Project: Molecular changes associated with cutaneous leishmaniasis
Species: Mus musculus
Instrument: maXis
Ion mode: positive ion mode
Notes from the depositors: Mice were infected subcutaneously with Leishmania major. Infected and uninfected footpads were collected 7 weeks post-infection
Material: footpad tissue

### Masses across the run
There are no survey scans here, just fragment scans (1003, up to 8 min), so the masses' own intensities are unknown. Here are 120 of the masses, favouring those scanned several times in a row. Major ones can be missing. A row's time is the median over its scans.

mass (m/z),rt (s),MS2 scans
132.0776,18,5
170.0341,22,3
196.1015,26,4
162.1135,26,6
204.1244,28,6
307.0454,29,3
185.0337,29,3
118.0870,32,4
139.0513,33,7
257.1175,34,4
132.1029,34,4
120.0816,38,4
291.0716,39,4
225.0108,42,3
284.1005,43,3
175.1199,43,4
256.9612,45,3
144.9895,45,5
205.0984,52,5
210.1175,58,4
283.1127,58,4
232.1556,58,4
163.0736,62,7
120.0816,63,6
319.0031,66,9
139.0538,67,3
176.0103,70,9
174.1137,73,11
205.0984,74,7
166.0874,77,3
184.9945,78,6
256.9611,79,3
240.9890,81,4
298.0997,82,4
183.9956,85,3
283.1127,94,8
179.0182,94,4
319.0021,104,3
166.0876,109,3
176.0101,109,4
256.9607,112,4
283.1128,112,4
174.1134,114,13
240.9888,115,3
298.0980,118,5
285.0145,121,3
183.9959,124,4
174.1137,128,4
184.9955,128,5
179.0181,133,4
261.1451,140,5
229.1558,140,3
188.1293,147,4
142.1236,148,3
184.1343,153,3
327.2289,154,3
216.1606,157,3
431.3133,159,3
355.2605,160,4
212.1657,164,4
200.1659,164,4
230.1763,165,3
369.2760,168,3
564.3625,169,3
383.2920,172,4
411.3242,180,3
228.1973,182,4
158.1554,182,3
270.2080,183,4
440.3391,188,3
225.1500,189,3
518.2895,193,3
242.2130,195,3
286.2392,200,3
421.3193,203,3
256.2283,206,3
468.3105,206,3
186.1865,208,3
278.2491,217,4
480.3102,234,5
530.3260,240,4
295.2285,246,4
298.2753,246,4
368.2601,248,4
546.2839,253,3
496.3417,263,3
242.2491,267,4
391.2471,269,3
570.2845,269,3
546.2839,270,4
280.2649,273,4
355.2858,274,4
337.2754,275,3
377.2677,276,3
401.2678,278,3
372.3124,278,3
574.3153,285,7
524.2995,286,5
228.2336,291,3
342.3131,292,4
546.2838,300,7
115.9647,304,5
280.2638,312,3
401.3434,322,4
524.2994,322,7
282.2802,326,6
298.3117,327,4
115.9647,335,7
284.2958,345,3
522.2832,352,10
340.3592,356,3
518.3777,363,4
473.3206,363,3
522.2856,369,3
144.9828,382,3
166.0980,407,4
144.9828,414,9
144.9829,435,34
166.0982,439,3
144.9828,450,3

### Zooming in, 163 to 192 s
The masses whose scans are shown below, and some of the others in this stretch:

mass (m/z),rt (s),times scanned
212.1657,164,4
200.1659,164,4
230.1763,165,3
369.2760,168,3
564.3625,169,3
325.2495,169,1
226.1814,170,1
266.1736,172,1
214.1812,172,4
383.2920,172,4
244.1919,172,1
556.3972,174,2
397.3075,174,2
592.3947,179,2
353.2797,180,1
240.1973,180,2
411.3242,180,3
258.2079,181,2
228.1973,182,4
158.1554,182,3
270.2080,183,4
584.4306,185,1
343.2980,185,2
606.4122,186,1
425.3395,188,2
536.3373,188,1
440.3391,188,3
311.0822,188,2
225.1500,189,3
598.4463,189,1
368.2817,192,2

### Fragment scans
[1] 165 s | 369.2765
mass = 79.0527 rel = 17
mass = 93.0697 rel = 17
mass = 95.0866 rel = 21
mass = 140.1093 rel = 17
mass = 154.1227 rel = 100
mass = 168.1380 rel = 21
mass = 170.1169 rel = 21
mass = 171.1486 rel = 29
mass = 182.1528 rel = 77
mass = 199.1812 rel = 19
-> Best ion formula, uncertain: C20H37N2O4+. This scan alone may not settle the call.
Ranked candidates for C20H36N2O4 [M+H]+: 0.24 NCC1(CC(=O)OCCOC(=O)CC2(CN)CCCCC2)CCCCC1; 0.76 other
Assigned peaks: m/z 79.0527 C6H7+; m/z 93.0697 C7H9+; m/z 95.0866 C7H11+; m/z 154.1227 C9H16NO+; m/z 168.1380 C10H18NO+; m/z 170.1169 C9H16NO2+; m/z 171.1486 C9H19N2O+; m/z 182.1528 C11H20NO+; m/z 199.1812 C11H23N2O+

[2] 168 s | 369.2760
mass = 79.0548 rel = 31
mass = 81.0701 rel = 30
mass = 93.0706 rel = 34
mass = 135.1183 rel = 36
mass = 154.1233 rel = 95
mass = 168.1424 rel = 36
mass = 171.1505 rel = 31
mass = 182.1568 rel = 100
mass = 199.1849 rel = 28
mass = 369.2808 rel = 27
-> Best ion formula, uncertain: C20H37N2O4+. This scan alone may not settle the call.
Ranked candidates for C20H36N2O4 [M+H]+: 0.24 NCC1(CC(=O)OCCOC(=O)CC2(CN)CCCCC2)CCCCC1; 0.76 other
Assigned peaks: m/z 79.0548 C6H7+; m/z 81.0701 C6H9+; m/z 93.0706 C7H9+; m/z 135.1183 C10H15+; m/z 154.1233 C9H16NO+; m/z 171.1505 C9H19N2O+

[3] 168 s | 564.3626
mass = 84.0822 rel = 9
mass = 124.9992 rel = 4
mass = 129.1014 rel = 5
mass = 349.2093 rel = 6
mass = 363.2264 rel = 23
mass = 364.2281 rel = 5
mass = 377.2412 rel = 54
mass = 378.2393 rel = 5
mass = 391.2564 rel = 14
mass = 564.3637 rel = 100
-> Fragments with one fitting formula: 84.0822 C5H10N+. Often a marker: 84.0822 (lysine or pipecolate immonium); isomers are possible.

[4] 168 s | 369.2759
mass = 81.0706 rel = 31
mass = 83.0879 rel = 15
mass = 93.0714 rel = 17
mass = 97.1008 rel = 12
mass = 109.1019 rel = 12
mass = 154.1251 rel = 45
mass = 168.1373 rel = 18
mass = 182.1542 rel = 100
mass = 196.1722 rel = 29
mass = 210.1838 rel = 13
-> Best ion formula, uncertain: C20H37N2O4+. This scan alone may not settle the call.
Ranked candidates for C20H36N2O4 [M+H]+: 0.24 NCC1(CC(=O)OCCOC(=O)CC2(CN)CCCCC2)CCCCC1; 0.76 other
Assigned peaks: m/z 81.0706 C6H9+; m/z 93.0714 C7H9+; m/z 97.1008 C7H13+; m/z 109.1019 C8H13+; m/z 168.1373 C10H18NO+; m/z 182.1542 C11H20NO+; m/z 196.1722 C12H22NO+; m/z 210.1838 C13H24NO+

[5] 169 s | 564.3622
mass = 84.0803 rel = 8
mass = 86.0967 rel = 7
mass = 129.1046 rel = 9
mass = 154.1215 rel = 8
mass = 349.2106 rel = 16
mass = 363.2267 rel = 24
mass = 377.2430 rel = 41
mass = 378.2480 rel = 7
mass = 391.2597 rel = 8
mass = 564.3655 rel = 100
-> Fragments with one fitting formula: 86.0967 C5H12N+, 84.0803 C5H10N+. Often a marker: 84.0803 (lysine or pipecolate immonium); isomers are possible.

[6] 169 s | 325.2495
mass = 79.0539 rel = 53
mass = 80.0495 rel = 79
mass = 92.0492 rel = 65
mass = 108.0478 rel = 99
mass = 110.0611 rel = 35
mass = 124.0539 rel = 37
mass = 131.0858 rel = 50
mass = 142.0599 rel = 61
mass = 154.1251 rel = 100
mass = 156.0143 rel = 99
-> Best ion formula, uncertain: C18H33N2O3+. This scan alone may not settle the call.

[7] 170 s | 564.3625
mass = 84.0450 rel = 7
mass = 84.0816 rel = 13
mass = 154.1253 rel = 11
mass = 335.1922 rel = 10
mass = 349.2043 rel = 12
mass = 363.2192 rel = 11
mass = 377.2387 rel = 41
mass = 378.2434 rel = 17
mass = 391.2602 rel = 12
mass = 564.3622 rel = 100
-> Fragments with one fitting formula: 84.0816 C5H10N+. Often a marker: 84.0816 (lysine or pipecolate immonium); isomers are possible.

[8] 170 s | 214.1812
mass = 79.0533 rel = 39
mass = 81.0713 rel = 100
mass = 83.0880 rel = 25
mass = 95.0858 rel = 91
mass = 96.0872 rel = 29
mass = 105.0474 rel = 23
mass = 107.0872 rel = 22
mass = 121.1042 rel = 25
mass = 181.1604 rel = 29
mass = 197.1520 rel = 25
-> Best ion formula, uncertain: C12H24NO2+.
Assigned peaks: m/z 79.0533 C6H7+; m/z 81.0713 C6H9+; m/z 95.0858 C7H11+; m/z 107.0872 C8H11+; m/z 197.1520 C12H21O2+ loss of NH3

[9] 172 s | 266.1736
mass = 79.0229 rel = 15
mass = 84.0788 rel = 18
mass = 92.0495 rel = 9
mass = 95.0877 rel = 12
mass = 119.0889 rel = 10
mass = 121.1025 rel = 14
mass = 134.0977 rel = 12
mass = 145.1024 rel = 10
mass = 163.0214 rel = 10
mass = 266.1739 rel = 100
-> Composition C13H25NNaO3+; not identified further. This ion alone may not settle the call.

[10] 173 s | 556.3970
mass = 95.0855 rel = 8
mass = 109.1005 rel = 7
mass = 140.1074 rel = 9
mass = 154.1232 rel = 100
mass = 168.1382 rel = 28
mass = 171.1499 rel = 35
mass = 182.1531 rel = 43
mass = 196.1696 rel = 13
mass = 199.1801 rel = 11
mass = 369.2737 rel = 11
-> Best ion formula, uncertain: C29H54N3O7+.
Assigned peaks: m/z 95.0855 C7H11+; m/z 109.1005 C8H13+; m/z 140.1074 C8H14NO+; m/z 154.1232 C9H16NO+; m/z 168.1382 C10H18NO+; m/z 171.1499 C9H19N2O+; m/z 182.1531 C11H20NO+; m/z 196.1696 C12H22NO+; m/z 199.1801 C11H23N2O+; m/z 369.2737 C20H37N2O4+

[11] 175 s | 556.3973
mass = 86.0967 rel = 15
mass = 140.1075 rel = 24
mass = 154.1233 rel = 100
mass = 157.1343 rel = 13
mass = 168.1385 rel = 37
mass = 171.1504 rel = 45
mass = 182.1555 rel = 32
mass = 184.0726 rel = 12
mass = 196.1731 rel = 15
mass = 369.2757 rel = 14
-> Best ion formula, uncertain: C29H54N3O7+.
Assigned peaks: m/z 86.0967 C5H12N+; m/z 140.1075 C8H14NO+; m/z 154.1233 C9H16NO+; m/z 157.1343 C8H17N2O+; m/z 168.1385 C10H18NO+; m/z 171.1504 C9H19N2O+; m/z 182.1555 C11H20NO+; m/z 369.2757 C20H37N2O4+

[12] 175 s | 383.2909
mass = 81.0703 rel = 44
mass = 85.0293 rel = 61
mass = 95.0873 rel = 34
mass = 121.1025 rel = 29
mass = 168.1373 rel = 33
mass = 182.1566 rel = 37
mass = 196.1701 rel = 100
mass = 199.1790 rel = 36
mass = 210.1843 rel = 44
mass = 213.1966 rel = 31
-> Best ion formula, uncertain: C21H39N2O4+. This scan alone may not settle the call.
Assigned peaks: m/z 81.0703 C6H9+; m/z 85.0293 C4H5O2+; m/z 95.0873 C7H11+; m/z 121.1025 C9H13+; m/z 168.1373 C10H18NO+; m/z 196.1701 C12H22NO+; m/z 199.1790 C11H23N2O+; m/z 210.1843 C13H24NO+; m/z 213.1966 C12H25N2O+

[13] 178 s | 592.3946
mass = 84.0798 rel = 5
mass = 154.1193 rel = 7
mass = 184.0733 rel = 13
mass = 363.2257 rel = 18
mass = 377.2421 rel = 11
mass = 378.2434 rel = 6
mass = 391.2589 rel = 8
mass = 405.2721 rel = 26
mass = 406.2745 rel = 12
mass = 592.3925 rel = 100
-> Fragments with one fitting formula: 84.0798 C5H10N+. Often a marker: 84.0798 (lysine or pipecolate immonium); isomers are possible.

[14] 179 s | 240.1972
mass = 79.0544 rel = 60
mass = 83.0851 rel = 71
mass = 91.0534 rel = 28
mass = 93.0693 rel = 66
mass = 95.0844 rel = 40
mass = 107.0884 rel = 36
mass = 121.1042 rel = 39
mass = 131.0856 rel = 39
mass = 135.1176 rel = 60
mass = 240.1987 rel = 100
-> Best ion formula, uncertain: C14H26NO2+.

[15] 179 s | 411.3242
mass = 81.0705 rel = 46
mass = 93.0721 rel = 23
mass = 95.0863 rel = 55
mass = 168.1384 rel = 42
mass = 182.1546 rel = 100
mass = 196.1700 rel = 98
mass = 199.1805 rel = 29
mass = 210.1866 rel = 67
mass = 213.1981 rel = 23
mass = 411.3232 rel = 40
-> Fragments with one fitting formula: 95.0863 C7H11+. Ranked ion formulas (unconfirmed): C23H43N2O4+, score 0.41.

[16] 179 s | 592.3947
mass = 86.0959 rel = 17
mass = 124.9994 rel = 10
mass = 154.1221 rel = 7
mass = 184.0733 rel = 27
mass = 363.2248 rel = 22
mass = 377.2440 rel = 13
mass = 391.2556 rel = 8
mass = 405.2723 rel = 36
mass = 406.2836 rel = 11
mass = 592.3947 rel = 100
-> Fragments with one fitting formula: 86.0959 C5H12N+.

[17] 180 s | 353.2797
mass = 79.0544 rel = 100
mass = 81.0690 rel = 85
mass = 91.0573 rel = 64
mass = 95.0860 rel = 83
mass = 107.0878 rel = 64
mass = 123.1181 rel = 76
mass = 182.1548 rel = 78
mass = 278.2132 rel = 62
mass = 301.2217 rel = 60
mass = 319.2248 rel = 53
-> Best ion formula, uncertain: C20H37N2O3+.
Assigned peaks: m/z 79.0544 C6H7+; m/z 81.0690 C6H9+; m/z 95.0860 C7H11+; m/z 123.1181 C9H15+; m/z 182.1548 C11H20NO+; m/z 278.2132 C17H28NO2+ loss of C3H9NO

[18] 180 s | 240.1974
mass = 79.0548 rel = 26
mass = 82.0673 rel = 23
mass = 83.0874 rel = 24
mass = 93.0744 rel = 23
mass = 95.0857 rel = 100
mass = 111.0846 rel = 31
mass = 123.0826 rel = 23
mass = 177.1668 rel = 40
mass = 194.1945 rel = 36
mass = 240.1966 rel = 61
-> Best ion formula, uncertain: C14H26NO2+.

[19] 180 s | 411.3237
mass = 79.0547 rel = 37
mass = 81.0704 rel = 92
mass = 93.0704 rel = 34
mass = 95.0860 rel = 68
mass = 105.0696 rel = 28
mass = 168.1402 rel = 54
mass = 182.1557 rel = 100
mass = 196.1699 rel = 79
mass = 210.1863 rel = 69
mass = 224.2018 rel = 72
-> Ranked ion formulas (unconfirmed): C23H43N2O4+, score 0.73. Top candidate: [M+H]+ of C23H42N2O4. If C23H43N2O4+: assigned ions: 224.2018 C14H26NO+, 210.1863 C13H24NO+, 196.1699 C12H22NO+, 182.1557 C11H20NO+, 168.1402 C10H18NO+, 105.0696 C8H9+, 95.0860 C7H11+, 93.0704 C7H9+, 81.0704 C6H9+, 79.0547 C6H7+.

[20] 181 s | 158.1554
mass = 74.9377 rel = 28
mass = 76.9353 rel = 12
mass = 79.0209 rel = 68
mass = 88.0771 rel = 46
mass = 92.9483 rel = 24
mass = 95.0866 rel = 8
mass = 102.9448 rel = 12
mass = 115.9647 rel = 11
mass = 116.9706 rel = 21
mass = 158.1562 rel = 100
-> C9H20NO+; most likely C9H19NO as [M+H]+. No structure assigned. Some main peaks are unassigned, so the spectrum may be mixed.

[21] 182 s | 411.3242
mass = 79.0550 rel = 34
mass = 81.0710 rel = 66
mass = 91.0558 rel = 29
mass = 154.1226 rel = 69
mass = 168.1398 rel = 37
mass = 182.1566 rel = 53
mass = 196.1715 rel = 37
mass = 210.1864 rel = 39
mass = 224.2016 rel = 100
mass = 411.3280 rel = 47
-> Fragments with one fitting formula: 81.0710 C6H9+, 79.0550 C6H7+. Ranked ion formulas (unconfirmed): C23H43N2O4+, score 0.43.

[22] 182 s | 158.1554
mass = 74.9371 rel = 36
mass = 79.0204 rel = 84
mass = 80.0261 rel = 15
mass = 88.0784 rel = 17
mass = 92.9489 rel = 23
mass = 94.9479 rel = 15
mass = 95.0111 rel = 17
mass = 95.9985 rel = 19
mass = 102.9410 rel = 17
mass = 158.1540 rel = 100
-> Composition C9H20NO+; not identified further. Some main peaks are unassigned, so the spectrum may be mixed.

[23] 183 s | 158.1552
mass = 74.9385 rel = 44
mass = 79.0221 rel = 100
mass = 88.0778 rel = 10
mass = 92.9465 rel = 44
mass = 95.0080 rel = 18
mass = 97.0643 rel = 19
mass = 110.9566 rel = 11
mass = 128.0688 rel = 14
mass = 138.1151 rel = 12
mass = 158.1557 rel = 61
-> Composition C9H20NO+; not identified further. Some main peaks are unassigned, so the spectrum may be mixed.

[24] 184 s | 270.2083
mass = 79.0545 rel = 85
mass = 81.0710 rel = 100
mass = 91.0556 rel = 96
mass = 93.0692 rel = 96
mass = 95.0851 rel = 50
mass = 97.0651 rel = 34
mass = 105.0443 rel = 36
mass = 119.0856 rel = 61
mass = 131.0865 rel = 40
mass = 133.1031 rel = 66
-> Best ion formula, uncertain: C15H28NO3+.
Assigned peaks: m/z 79.0545 C6H7+; m/z 81.0710 C6H9+; m/z 91.0556 C7H7+; m/z 93.0692 C7H9+; m/z 95.0851 C7H11+; m/z 97.0651 C6H9O+; m/z 119.0856 C9H11+; m/z 131.0865 C10H11+; m/z 133.1031 C10H13+

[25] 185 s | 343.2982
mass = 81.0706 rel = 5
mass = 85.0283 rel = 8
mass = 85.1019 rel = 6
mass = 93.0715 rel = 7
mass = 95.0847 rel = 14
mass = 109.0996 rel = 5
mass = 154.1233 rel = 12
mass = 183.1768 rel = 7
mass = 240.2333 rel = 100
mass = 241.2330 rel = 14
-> Best ion formula, uncertain: C19H39N2O3+.
Assigned peaks: m/z 81.0706 C6H9+; m/z 85.0283 C4H5O2+; m/z 85.1019 C6H13+; m/z 93.0715 C7H9+; m/z 95.0847 C7H11+; m/z 109.0996 C8H13+; m/z 154.1233 C9H16NO+; m/z 183.1768 C12H23O+; m/z 240.2333 C15H30NO+

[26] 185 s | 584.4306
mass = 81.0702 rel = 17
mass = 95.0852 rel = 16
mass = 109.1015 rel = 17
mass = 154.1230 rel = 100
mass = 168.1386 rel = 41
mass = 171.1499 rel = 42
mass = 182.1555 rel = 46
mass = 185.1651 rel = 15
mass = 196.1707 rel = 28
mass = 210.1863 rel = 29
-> No annotation.

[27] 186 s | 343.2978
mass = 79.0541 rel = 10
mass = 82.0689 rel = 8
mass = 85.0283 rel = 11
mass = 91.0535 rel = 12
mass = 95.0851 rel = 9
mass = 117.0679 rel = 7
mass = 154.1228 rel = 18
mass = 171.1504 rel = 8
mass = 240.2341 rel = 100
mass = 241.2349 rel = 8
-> Best ion formula, uncertain: C19H39N2O3+.
Assigned peaks: m/z 79.0541 C6H7+; m/z 85.0283 C4H5O2+; m/z 91.0535 C7H7+; m/z 95.0851 C7H11+; m/z 117.0679 C4H9N2O2+; m/z 154.1228 C9H16NO+; m/z 171.1504 C9H19N2O+; m/z 240.2341 C15H30NO+

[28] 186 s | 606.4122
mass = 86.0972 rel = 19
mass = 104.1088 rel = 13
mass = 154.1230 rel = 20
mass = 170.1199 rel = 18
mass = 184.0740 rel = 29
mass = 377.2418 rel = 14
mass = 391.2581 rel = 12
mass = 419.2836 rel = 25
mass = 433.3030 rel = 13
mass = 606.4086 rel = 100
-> Fragments with one fitting formula: 170.1199 C9H16NO2+, 104.1088 C5H14NO+, 86.0972 C5H12N+. Often a marker: 104.1088 (choline); isomers are possible.

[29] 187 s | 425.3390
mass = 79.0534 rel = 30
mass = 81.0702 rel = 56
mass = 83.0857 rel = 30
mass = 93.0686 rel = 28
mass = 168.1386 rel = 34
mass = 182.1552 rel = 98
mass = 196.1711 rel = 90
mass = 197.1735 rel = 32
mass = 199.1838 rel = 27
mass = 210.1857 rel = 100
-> Best ion formula, uncertain: C24H45N2O4+.
Assigned peaks: m/z 79.0534 C6H7+; m/z 81.0702 C6H9+; m/z 83.0857 C6H11+; m/z 93.0686 C7H9+; m/z 168.1386 C10H18NO+; m/z 182.1552 C11H20NO+; m/z 196.1711 C12H22NO+; m/z 210.1857 C13H24NO+

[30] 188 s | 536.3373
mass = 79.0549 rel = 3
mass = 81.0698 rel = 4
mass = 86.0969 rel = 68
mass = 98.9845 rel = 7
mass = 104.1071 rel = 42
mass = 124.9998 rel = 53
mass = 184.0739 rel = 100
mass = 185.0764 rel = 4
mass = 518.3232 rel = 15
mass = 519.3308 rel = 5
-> C26H51NO8P+; most likely C26H50NO8P as [M+H]+. No structure assigned.
Assigned peaks: m/z 86.0969 C5H12N+; m/z 98.9845 H4O4P+; m/z 104.1071 C5H14NO+; m/z 124.9998 C2H6O4P+; m/z 518.3232 C26H49NO7P+ loss of H2O

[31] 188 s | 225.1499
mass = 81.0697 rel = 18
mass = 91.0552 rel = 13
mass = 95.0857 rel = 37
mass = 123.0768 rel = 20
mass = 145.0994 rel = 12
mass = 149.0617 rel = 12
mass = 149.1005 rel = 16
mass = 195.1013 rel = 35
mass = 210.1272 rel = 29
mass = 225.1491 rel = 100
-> Best ion formula, uncertain: C13H21O3+.
Assigned peaks: m/z 81.0697 C6H9+; m/z 91.0552 C7H7+; m/z 95.0857 C7H11+; m/z 195.1013 C11H15O3+ loss of C2H6; m/z 225.1491 C13H21O3+ precursor

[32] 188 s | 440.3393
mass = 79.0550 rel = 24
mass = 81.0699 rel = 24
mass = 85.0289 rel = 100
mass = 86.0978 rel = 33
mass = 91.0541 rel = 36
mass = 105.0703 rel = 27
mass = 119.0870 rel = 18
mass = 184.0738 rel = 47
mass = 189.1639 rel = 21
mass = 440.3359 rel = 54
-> Fragments with one fitting formula: 86.0978 C5H12N+, 79.0550 C6H7+.

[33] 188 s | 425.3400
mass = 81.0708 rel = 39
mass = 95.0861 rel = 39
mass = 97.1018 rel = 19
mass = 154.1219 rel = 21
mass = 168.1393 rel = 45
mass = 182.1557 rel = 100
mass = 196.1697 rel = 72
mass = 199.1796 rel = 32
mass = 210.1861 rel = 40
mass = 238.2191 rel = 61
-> Fragments with one fitting formula: 97.1018 C7H13+, 81.0708 C6H9+. Ranked ion formulas (unconfirmed): C24H45N2O4+, score 0.18.

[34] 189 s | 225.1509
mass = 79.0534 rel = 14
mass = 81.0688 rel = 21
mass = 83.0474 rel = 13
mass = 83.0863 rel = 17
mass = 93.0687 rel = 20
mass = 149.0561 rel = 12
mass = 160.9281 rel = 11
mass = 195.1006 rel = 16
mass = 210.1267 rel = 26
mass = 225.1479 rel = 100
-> Best ion formula, uncertain: C13H21O3+. This scan alone may not settle the call.

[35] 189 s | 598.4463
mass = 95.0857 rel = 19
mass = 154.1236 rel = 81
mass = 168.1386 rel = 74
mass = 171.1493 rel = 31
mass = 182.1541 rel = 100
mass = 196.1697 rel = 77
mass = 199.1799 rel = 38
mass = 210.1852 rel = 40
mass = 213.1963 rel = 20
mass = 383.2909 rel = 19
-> No confident match or formula.

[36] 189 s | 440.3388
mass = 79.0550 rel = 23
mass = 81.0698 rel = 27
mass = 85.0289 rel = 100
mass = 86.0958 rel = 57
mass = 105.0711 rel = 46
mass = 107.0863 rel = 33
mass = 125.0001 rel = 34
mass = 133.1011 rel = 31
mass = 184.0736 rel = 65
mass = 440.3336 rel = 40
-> Level 3: CAR 18:2;O | C25H45NO5 | [M+H]+. Only the carbons, unsaturation and extra oxygens of the chain are known.
Assigned peaks: m/z 79.0550 C6H7+; m/z 81.0698 C6H9+; m/z 85.0289 C4H5O2+; m/z 86.0958 C5H12N+; m/z 105.0711 C8H9+; m/z 107.0863 C8H11+; m/z 133.1011 C10H13+; m/z 440.3336 C25H46NO5+ precursor

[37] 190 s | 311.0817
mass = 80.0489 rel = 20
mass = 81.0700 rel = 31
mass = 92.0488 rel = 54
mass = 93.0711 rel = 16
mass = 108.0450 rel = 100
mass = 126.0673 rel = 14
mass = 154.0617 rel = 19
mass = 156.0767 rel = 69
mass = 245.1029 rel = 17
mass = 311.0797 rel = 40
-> Likely Sulfadimethoxine, COc1cc(NS(=O)(=O)c2ccc(N)cc2)nc(OC)n1 (C12H14N4O4S, [M+H]+).
Ranked candidates for C12H14N4O4S [M+H]+: 0.82 Sulfadimethoxine, COc1cc(NS(=O)(=O)c2ccc(N)cc2)nc(OC)n1; 0.09 sulphamoprine, COc1cc(OC)nc(NS(=O)(=O)c2ccc(N)cc2)n1; 0.09 other
Assigned peaks: m/z 80.0489 C5H6N+; m/z 81.0700 C6H9+; m/z 92.0488 C6H6N+; m/z 93.0711 C7H9+; m/z 108.0450 C6H6NO+; m/z 126.0673 C5H8N3O+; m/z 154.0617 C6H8N3O2+; m/z 156.0767 C6H10N3O2+; m/z 245.1029 C12H13N4O2+ loss of H2O2S; m/z 311.0797 C12H15N4O4S+ precursor

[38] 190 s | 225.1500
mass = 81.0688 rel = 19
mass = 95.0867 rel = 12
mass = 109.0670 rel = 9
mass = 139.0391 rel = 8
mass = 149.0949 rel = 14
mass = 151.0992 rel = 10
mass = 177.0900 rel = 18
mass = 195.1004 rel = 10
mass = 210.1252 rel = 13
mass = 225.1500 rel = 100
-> Best ion formula, uncertain: C13H21O3+.
Assigned peaks: m/z 81.0688 C6H9+; m/z 95.0867 C7H11+; m/z 139.0391 C7H7O3+ loss of C6H14; m/z 149.0949 C10H13O+ loss of C3H8O2; m/z 177.0900 C11H13O2+; m/z 195.1004 C11H15O3+ loss of C2H6; m/z 225.1500 C13H21O3+ precursor

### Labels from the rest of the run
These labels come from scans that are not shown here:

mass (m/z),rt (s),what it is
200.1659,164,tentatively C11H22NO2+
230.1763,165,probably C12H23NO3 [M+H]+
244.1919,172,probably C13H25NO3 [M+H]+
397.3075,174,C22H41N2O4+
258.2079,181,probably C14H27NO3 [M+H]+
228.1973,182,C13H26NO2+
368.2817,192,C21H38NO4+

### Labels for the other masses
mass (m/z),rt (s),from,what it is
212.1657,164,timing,probably [M+H-H2O]+ of the molecule that gives 230.1763 (C12H23NO3)
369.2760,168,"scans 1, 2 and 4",tentatively C20H37N2O4+
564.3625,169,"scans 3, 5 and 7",no label
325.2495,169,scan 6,tentatively C18H33N2O3+
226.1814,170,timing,probably [M+H-H2O]+ of the molecule that gives 244.1919 (C13H25NO3)
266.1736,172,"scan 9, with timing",probably [M+Na]+ of the molecule that gives 244.1919 (C13H25NO3)
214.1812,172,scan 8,tentatively C12H24NO2+
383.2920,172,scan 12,tentatively C21H39N2O4+
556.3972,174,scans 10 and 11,tentatively C29H54N3O7+
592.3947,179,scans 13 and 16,no label
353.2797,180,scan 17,tentatively C20H37N2O3+
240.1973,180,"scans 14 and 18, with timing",probably [M+H-H2O]+ of the molecule that gives 258.2079 (C14H27NO3)
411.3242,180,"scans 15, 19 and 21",no label
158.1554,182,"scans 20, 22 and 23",probably C9H19NO [M+H]+ (the spectrum may be mixed)
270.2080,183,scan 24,tentatively C15H28NO3+
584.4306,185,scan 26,no label
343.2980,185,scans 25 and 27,tentatively C19H39N2O3+
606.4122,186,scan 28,no label
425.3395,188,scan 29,tentatively C24H45N2O4+
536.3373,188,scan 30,probably C26H50NO8P [M+H]+
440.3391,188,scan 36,"CAR 18:2;O, C25H45NO5 [M+H]+"
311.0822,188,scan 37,"likely Sulfadimethoxine, C12H14N4O4S [M+H]+, often an added standard"
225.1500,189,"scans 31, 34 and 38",tentatively C13H21O3+
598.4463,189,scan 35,no label

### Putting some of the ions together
- At 165 s, 2 masses probably come from one molecule, C12H23NO3: 230.1763 [M+H]+ and 212.1657 [M+H-H2O]+.
- At 172 s, 3 masses probably come from one molecule, C13H25NO3: 244.1919 [M+H]+, 266.1736 [M+Na]+ and 226.1814 [M+H-H2O]+.
- At 181 s, 2 masses probably come from one molecule, C14H27NO3: 258.2079 [M+H]+ and 240.1973 [M+H-H2O]+.